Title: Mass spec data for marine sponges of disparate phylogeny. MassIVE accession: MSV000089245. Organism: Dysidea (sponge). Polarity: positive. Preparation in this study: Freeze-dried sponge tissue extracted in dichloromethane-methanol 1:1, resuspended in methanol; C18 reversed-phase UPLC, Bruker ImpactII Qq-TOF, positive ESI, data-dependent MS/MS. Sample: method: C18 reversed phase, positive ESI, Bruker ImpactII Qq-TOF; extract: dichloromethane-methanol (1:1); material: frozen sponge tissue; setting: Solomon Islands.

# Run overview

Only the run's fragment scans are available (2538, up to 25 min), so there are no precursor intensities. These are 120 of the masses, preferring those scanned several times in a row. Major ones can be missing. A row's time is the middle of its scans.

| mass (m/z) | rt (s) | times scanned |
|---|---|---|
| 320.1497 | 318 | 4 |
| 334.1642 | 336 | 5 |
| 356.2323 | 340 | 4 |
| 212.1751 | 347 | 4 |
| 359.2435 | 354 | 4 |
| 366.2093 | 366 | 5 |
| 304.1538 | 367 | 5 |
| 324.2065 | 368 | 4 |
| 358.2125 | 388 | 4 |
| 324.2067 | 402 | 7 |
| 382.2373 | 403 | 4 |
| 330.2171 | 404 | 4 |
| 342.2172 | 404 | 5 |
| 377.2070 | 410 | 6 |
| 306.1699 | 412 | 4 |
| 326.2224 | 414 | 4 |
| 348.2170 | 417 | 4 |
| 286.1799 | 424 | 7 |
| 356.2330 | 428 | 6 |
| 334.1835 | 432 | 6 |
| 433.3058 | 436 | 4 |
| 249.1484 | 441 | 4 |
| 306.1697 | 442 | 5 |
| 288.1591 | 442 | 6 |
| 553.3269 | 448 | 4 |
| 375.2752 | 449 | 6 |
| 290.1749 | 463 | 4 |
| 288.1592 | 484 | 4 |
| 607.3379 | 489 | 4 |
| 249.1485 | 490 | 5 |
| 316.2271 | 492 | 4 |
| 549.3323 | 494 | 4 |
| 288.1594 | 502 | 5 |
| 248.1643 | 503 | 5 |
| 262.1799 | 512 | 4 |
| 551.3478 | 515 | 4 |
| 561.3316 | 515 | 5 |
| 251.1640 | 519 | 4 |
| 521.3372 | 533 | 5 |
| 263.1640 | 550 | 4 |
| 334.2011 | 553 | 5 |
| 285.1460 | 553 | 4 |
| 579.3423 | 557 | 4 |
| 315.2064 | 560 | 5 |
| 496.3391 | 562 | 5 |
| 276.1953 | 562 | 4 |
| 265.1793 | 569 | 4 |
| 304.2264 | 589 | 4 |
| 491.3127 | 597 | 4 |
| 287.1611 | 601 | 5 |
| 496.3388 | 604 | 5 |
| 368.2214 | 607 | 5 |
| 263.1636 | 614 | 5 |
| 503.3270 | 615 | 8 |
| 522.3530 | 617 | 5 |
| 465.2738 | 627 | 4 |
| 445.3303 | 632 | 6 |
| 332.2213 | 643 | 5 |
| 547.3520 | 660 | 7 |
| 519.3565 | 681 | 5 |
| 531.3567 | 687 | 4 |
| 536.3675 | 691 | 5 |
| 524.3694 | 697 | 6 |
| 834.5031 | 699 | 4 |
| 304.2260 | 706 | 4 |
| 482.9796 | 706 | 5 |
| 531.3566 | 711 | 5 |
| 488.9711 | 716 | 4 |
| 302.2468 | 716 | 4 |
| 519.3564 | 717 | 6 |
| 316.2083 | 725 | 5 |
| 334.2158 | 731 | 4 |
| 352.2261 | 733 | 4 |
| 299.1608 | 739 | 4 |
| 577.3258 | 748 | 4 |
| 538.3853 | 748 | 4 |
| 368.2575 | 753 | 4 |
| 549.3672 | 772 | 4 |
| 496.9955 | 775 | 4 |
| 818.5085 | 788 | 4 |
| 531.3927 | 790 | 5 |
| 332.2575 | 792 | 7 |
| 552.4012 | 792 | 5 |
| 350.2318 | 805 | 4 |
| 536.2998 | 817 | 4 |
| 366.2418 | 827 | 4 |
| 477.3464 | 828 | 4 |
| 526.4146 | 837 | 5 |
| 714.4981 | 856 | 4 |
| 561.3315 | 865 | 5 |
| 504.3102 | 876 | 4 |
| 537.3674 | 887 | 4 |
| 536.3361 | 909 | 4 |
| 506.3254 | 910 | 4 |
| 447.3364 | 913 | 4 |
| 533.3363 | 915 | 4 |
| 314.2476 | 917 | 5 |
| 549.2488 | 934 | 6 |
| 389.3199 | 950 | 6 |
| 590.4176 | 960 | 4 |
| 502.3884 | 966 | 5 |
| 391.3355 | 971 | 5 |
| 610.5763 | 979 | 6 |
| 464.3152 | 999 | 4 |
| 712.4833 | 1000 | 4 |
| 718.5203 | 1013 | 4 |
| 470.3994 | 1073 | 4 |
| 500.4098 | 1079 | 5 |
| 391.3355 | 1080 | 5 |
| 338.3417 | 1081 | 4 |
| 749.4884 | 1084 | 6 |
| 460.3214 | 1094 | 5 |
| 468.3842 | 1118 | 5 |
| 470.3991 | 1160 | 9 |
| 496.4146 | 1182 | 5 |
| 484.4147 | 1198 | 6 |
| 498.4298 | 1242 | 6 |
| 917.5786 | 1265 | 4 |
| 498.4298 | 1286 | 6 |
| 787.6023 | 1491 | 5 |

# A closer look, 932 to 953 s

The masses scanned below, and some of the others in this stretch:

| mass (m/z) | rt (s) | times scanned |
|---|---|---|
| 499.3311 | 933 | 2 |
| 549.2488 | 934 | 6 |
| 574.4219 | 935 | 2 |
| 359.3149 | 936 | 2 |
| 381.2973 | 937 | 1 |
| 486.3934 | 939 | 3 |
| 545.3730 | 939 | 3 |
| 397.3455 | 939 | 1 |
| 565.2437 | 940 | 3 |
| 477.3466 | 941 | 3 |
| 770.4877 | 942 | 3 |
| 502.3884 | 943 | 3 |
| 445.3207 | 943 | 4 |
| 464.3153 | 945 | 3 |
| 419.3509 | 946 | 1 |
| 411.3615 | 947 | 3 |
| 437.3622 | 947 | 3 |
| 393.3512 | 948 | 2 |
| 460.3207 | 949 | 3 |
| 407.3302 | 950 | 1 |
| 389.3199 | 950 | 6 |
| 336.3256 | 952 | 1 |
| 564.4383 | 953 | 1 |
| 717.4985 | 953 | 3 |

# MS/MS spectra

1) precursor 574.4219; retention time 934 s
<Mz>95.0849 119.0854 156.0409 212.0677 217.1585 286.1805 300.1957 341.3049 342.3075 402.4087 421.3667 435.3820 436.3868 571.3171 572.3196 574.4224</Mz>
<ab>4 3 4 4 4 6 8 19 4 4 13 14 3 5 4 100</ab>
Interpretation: By mass alone: 119.0854 C9H11+, 95.0849 C7H11+. Formula: undetermined. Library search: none.

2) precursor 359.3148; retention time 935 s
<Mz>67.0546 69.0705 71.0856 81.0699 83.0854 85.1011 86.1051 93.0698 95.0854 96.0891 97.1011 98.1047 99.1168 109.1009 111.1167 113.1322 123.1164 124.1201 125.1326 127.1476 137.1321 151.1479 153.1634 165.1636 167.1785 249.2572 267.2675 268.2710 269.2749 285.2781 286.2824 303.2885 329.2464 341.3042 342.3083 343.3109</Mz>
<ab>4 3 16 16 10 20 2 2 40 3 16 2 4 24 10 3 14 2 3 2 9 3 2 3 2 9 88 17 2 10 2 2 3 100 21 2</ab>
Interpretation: C21H42O4, [M+H]+: MG 18:0 or an isomer (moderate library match). Branching and the place of the chain on the backbone are not determined. Class: monoacylglycerol.
Assigned peaks:
  m/z 67.0546 C5H7+
  m/z 69.0705 C5H9+
  m/z 71.0856 C5H11+
  m/z 81.0699 C6H9+
  m/z 83.0854 C6H11+
  m/z 85.1011 C6H13+
  m/z 95.0854 C7H11+
  m/z 97.1011 C7H13+
  m/z 99.1168 C7H15+
  m/z 109.1009 C8H13+
  m/z 111.1167 C8H15+
  m/z 123.1164 C9H15+
  m/z 125.1326 C9H17+
  m/z 137.1321 C10H17+
  m/z 151.1479 C11H19+
  m/z 165.1636 C12H21+
  m/z 249.2572 C18H33+
  m/z 267.2675 C18H35O+ (C3H8O3 lost)
  m/z 285.2781 C18H37O2+ (C3H6O2 lost)
  m/z 341.3042 C21H41O3+ (H2O lost)

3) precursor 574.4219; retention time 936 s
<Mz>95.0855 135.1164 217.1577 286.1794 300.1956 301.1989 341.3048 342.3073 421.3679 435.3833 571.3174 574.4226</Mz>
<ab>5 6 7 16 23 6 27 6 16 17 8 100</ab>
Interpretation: By mass alone: 95.0855 C7H11+. Formula: undetermined. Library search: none.

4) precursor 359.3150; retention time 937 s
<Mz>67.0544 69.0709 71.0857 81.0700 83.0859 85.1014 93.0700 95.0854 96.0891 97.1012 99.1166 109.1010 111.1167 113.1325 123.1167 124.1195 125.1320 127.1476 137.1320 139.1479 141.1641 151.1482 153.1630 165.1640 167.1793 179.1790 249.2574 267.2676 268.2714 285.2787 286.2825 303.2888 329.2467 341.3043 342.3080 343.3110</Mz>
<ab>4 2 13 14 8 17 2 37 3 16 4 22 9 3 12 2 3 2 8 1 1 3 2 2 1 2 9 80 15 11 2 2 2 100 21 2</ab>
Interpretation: Level 3: C21H42O4 | [M+H]+ | MG 18:0 or isomer. Belongs to monoacylglycerol.
Assigned peaks:
  m/z 67.0544 C5H7+
  m/z 71.0857 C5H11+
  m/z 81.0700 C6H9+
  m/z 83.0859 C6H11+
  m/z 85.1014 C6H13+
  m/z 95.0854 C7H11+
  m/z 97.1012 C7H13+
  m/z 99.1166 C7H15+
  m/z 109.1010 C8H13+
  m/z 111.1167 C8H15+
  m/z 123.1167 C9H15+
  m/z 125.1320 C9H17+
  m/z 137.1320 C10H17+
  m/z 151.1482 C11H19+
  m/z 165.1640 C12H21+
  m/z 179.1790 C13H23+
  m/z 249.2574 C18H33+
  m/z 267.2676 C18H35O+ (C3H8O3 lost)
  m/z 285.2787 C18H37O2+ (C3H6O2 lost)
  m/z 341.3043 C21H41O3+ (H2O lost)

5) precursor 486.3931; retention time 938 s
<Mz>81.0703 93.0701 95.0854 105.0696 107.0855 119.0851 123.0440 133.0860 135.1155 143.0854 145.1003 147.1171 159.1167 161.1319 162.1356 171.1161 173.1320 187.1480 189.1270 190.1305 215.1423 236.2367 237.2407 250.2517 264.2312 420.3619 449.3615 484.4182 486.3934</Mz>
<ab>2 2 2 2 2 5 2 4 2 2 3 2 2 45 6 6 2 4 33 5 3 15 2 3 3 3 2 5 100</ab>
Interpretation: Ion formula probably C31H52NO3+. Estimated probability 0.65.
Assigned peaks:
  m/z 93.0701 C7H9+
  m/z 95.0854 C7H11+
  m/z 105.0696 C8H9+
  m/z 107.0855 C8H11+
  m/z 119.0851 C9H11+
  m/z 145.1003 C11H13+
  m/z 159.1167 C12H15+
  m/z 161.1319 C12H17+
  m/z 171.1161 C13H15+
  m/z 173.1320 C13H17+
  m/z 187.1480 C14H19+
  m/z 189.1270 C13H17O+
  m/z 215.1423 C15H19O+
  m/z 236.2367 C16H30N+
  m/z 250.2517 C17H32N+
  m/z 264.2312 C17H30NO+
  m/z 420.3619 C30H46N+
  m/z 486.3934 precursor

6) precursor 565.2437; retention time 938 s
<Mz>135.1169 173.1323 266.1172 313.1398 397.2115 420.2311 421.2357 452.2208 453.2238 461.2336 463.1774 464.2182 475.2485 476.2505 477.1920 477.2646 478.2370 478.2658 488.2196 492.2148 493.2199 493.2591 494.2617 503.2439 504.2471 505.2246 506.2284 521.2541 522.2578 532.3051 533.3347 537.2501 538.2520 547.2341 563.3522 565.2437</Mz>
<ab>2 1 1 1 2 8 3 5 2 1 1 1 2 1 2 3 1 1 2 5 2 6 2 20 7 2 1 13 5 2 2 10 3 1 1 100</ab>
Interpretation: Neutral losses: CO to 537.2501, CO2 to 521.2541. By mass alone: 173.1323 C13H17+. Formula: undetermined. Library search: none.

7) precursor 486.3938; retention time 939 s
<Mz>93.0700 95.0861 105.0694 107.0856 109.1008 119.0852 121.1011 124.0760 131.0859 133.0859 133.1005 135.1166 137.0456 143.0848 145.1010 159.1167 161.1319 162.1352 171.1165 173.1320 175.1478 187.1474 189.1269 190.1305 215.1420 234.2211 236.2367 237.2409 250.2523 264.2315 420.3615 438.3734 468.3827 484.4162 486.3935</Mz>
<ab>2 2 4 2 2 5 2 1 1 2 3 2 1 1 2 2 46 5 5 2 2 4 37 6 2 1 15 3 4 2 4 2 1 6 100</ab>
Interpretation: Ion formula probably C31H52NO3+. Estimated probability 0.65.
Assigned peaks:
  m/z 95.0861 C7H11+
  m/z 105.0694 C8H9+
  m/z 119.0852 C9H11+
  m/z 133.1005 C10H13+
  m/z 145.1010 C11H13+
  m/z 159.1167 C12H15+
  m/z 161.1319 C12H17+
  m/z 171.1165 C13H15+
  m/z 173.1320 C13H17+
  m/z 187.1474 C14H19+
  m/z 189.1269 C13H17O+
  m/z 215.1420 C15H19O+
  m/z 236.2367 C16H30N+
  m/z 250.2523 C17H32N+
  m/z 420.3615 C30H46N+
  m/z 486.3935 precursor

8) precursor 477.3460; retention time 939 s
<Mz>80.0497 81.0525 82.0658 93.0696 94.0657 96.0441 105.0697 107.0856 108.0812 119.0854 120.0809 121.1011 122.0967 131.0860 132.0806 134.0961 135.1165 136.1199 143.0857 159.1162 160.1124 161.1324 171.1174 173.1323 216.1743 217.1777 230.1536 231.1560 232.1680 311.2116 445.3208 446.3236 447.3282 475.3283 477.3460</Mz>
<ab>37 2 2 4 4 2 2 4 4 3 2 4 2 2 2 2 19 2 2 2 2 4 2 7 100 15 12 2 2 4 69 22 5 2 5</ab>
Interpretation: Ion formula C31H45N2O2+; adduct and structure open. Estimated probability 0.94.
Assigned peaks:
  m/z 80.0497 C5H6N+
  m/z 93.0696 C7H9+
  m/z 107.0856 C8H11+
  m/z 161.1324 C12H17+
  m/z 173.1323 C13H17+
  m/z 216.1743 C15H22N+
  m/z 230.1536 C15H20NO+
  m/z 311.2116 C20H27N2O+
  m/z 445.3208 C30H41N2O+ (CH4O lost)
  m/z 477.3460 precursor

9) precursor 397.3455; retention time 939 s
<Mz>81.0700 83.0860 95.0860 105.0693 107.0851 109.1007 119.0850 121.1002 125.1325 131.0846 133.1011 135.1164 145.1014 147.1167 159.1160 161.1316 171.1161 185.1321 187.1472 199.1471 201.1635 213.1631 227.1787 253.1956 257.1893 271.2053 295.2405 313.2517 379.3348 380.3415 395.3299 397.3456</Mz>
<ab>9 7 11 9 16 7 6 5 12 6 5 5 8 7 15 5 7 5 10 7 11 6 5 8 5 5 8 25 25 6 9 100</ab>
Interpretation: Ion C28H45O+, likely [M+H]+ of C28H44O; structure open. Estimated probability 0.99.
Structure candidates for C28H44O [M+H]+, most likely first:
  21% Ergosterol, CC(C)C(C)C=CC(C)C1CCC2C3=CC=C4CC(O)CCC4(C)C3CCC21C
  4% Vitamin D2, C=C1CCC(O)CC1=CC=C1CCCC2(C)C1CCC2C(C)C=CC(C)C(C)C
  75% other
Assigned peaks:
  m/z 81.0700 C6H9+
  m/z 83.0860 C6H11+
  m/z 95.0860 C7H11+
  m/z 105.0693 C8H9+
  m/z 107.0851 C8H11+
  m/z 109.1007 C8H13+
  m/z 119.0850 C9H11+
  m/z 125.1325 C9H17+
  m/z 131.0846 C10H11+
  m/z 133.1011 C10H13+
  m/z 145.1014 C11H13+
  m/z 147.1167 C11H15+
  m/z 159.1160 C12H15+
  m/z 161.1316 C12H17+
  m/z 171.1161 C13H15+
  m/z 185.1321 C14H17+
  m/z 187.1472 C14H19+
  m/z 199.1471 C15H19+
  m/z 201.1635 C15H21+
  m/z 213.1631 C16H21+
  m/z 227.1787 C17H23+
  m/z 253.1956 C19H25+
  m/z 257.1893 C18H25O+
  m/z 271.2053 C19H27O+
  m/z 295.2405 C22H31+
  m/z 313.2517 C22H33O+ (C6H12 lost)
  m/z 379.3348 C28H43+ (H2O lost)
  m/z 380.3415 C28H44+•
  m/z 397.3456 precursor

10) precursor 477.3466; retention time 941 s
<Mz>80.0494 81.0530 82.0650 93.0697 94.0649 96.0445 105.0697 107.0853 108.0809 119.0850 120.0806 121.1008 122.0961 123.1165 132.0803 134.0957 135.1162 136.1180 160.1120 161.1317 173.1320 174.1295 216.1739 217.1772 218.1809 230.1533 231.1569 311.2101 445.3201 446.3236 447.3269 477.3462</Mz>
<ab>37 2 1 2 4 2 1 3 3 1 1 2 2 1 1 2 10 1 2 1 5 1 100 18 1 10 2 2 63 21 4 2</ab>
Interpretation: Ion formula C31H45N2O2+; adduct and structure open. Estimated probability 0.94.
Assigned peaks:
  m/z 80.0494 C5H6N+
  m/z 173.1320 C13H17+
  m/z 216.1739 C15H22N+
  m/z 230.1533 C15H20NO+
  m/z 445.3201 C30H41N2O+ (CH4O lost)
  m/z 477.3462 precursor

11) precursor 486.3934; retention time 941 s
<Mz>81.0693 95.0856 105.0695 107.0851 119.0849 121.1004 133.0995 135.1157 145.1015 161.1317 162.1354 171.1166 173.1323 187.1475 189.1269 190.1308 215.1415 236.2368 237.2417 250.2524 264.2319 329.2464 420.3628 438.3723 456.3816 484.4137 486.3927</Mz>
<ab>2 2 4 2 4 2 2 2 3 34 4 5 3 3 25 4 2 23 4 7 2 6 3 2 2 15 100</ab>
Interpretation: Ion formula probably C31H52NO3+. Estimated probability 0.65.
Assigned peaks:
  m/z 81.0693 C6H9+
  m/z 95.0856 C7H11+
  m/z 105.0695 C8H9+
  m/z 107.0851 C8H11+
  m/z 119.0849 C9H11+
  m/z 145.1015 C11H13+
  m/z 161.1317 C12H17+
  m/z 171.1166 C13H15+
  m/z 173.1323 C13H17+
  m/z 187.1475 C14H19+
  m/z 189.1269 C13H17O+
  m/z 236.2368 C16H30N+
  m/z 250.2524 C17H32N+
  m/z 264.2319 C17H30NO+
  m/z 329.2464 C22H33O2+
  m/z 420.3628 C30H46N+
  m/z 438.3723 C30H48NO+ (CH4O2 lost)
  m/z 456.3816 C30H50NO2+ (CH2O lost)
  m/z 486.3927 precursor

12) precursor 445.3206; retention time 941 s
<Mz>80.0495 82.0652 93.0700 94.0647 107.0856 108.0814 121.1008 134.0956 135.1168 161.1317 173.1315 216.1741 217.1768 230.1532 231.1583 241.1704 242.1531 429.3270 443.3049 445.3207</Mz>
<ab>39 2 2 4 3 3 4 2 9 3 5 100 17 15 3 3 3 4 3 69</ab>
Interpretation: Ion C30H41N2O+, likely [M+H]+ of C30H40N2O; structure open. Estimated probability 0.79. Class: Prenol lipids.
Assigned peaks:
  m/z 80.0495 C5H6N+
  m/z 173.1315 C13H17+
  m/z 216.1741 C15H22N+
  m/z 230.1532 C15H20NO+
  m/z 445.3207 precursor

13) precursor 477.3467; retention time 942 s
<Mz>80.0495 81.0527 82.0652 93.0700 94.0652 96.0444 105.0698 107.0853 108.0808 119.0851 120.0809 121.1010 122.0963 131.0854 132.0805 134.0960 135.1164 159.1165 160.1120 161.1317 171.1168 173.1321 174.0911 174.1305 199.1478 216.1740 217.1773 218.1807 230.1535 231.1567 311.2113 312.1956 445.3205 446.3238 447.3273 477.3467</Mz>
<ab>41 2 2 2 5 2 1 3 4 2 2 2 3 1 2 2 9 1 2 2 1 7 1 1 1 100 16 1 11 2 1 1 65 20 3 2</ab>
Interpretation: Ion formula C31H45N2O2+; adduct and structure open. Estimated probability 0.94.
Assigned peaks:
  m/z 80.0495 C5H6N+
  m/z 94.0652 C6H8N+
  m/z 173.1321 C13H17+
  m/z 216.1740 C15H22N+
  m/z 230.1535 C15H20NO+
  m/z 445.3205 C30H41N2O+ (CH4O lost)
  m/z 477.3467 precursor

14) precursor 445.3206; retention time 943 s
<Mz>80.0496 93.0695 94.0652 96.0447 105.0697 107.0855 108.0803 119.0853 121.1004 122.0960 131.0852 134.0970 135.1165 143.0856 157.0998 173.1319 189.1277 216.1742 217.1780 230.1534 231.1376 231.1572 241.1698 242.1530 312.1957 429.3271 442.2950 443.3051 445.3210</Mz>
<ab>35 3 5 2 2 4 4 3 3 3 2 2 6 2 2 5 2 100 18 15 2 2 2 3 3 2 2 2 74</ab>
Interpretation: Ion C30H41N2O+, likely [M+H]+ of C30H40N2O; structure open. Estimated probability 0.79. Class: Prenol lipids.
Assigned peaks:
  m/z 80.0496 C5H6N+
  m/z 94.0652 C6H8N+
  m/z 107.0855 C8H11+
  m/z 108.0803 C7H10N+
  m/z 173.1319 C13H17+
  m/z 216.1742 C15H22N+
  m/z 230.1534 C15H20NO+
  m/z 445.3210 precursor

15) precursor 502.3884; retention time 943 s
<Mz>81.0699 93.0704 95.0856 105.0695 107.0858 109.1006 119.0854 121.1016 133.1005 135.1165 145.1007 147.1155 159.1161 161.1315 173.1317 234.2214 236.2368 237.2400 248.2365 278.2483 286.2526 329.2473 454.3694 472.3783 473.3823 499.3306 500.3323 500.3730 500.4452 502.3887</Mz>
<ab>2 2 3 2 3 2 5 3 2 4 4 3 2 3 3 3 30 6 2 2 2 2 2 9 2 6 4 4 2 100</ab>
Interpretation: Ion formula probably C31H52NO4+. Estimated probability 0.65.
Assigned peaks:
  m/z 81.0699 C6H9+
  m/z 93.0704 C7H9+
  m/z 95.0856 C7H11+
  m/z 105.0695 C8H9+
  m/z 107.0858 C8H11+
  m/z 109.1006 C8H13+
  m/z 119.0854 C9H11+
  m/z 133.1005 C10H13+
  m/z 145.1007 C11H13+
  m/z 159.1161 C12H15+
  m/z 161.1315 C12H17+
  m/z 173.1317 C13H17+
  m/z 234.2214 C16H28N+
  m/z 236.2368 C16H30N+
  m/z 248.2365 C17H30N+
  m/z 278.2483 C18H32NO+
  m/z 286.2526 C20H32N+
  m/z 329.2473 C22H33O2+
  m/z 454.3694 C30H48NO2+ (CH4O2 lost)
  m/z 472.3783 C30H50NO3+ (CH2O lost)
  m/z 502.3887 precursor

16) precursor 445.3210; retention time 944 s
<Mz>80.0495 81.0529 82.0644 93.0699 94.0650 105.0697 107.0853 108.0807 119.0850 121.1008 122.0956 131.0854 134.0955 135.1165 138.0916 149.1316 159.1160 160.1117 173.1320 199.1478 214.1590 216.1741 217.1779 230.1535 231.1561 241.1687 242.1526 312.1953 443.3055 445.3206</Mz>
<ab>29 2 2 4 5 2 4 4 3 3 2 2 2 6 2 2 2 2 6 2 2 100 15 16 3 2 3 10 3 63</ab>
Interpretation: Ion C30H41N2O+, likely [M+H]+ of C30H40N2O; structure open. Estimated probability 0.79. Class: Prenol lipids.
Assigned peaks:
  m/z 80.0495 C5H6N+
  m/z 94.0650 C6H8N+
  m/z 107.0853 C8H11+
  m/z 173.1320 C13H17+
  m/z 216.1741 C15H22N+
  m/z 230.1535 C15H20NO+
  m/z 445.3206 precursor

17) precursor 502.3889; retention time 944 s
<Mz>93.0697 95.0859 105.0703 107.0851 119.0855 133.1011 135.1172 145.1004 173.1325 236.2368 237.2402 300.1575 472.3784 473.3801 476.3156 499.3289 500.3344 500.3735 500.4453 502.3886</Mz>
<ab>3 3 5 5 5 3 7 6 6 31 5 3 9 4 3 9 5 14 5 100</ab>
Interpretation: Ion formula probably C31H52NO4+. Estimated probability 0.65.
Assigned peaks:
  m/z 93.0697 C7H9+
  m/z 95.0859 C7H11+
  m/z 105.0703 C8H9+
  m/z 107.0851 C8H11+
  m/z 119.0855 C9H11+
  m/z 133.1011 C10H13+
  m/z 145.1004 C11H13+
  m/z 173.1325 C13H17+
  m/z 236.2368 C16H30N+
  m/z 472.3784 C30H50NO3+ (CH2O lost)
  m/z 502.3886 precursor

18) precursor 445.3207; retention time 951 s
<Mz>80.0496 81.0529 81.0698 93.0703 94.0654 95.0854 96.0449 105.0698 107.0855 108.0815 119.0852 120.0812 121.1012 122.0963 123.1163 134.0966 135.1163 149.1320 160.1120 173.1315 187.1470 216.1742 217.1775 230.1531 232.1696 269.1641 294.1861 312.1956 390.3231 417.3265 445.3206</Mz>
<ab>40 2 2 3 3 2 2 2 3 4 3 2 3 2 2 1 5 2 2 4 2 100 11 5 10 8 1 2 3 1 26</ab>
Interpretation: Ion C30H41N2O+, likely [M+H]+ of C30H40N2O; structure open. Estimated probability 0.77.
Assigned peaks:
  m/z 80.0496 C5H6N+
  m/z 216.1742 C15H22N+
  m/z 230.1531 C15H20NO+
  m/z 232.1696 C15H22NO+
  m/z 269.1641 C17H21N2O+
  m/z 445.3206 precursor

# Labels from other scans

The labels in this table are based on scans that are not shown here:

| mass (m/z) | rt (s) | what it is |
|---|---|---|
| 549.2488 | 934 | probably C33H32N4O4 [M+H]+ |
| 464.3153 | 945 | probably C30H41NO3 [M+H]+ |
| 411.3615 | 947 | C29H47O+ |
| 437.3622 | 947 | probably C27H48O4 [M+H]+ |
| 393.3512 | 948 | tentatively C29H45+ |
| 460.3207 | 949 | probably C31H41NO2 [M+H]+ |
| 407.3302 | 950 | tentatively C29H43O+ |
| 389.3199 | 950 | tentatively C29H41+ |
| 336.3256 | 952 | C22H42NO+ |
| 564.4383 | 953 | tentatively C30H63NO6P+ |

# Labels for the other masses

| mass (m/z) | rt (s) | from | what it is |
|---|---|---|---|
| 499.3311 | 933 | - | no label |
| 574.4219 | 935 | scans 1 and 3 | no label |
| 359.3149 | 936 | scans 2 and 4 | tentatively MG 18:0 or an isomer, C21H42O4 [M+H]+ |
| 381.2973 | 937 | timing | probably [M+Na]+ of the molecule that gives 359.3149 (tentatively MG 18:0 or an isomer) |
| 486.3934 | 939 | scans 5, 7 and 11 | tentatively C31H52NO3+ |
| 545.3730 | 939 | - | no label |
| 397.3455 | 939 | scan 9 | probably C28H44O [M+H]+ |
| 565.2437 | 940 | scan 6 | no label |
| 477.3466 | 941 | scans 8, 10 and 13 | C31H45N2O2+ |
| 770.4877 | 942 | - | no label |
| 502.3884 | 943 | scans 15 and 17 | tentatively C31H52NO4+ |
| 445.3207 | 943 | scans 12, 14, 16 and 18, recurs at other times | probably C30H40N2O [M+H]+ (perhaps background, or a peak's tail) |
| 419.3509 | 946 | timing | probably [M+H-H2O]+ of the molecule that gives 437.3622 (C27H48O4) |
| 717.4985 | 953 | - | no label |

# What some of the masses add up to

- At 936 s, 2 masses probably come from one molecule, tentatively MG 18:0 or an isomer (C21H42O4): 359.3149 [M+H]+ and 381.2973 [M+Na]+.
- At 947 s, 2 masses probably come from one molecule, C27H48O4: 437.3622 [M+H]+ and 419.3509 [M+H-H2O]+.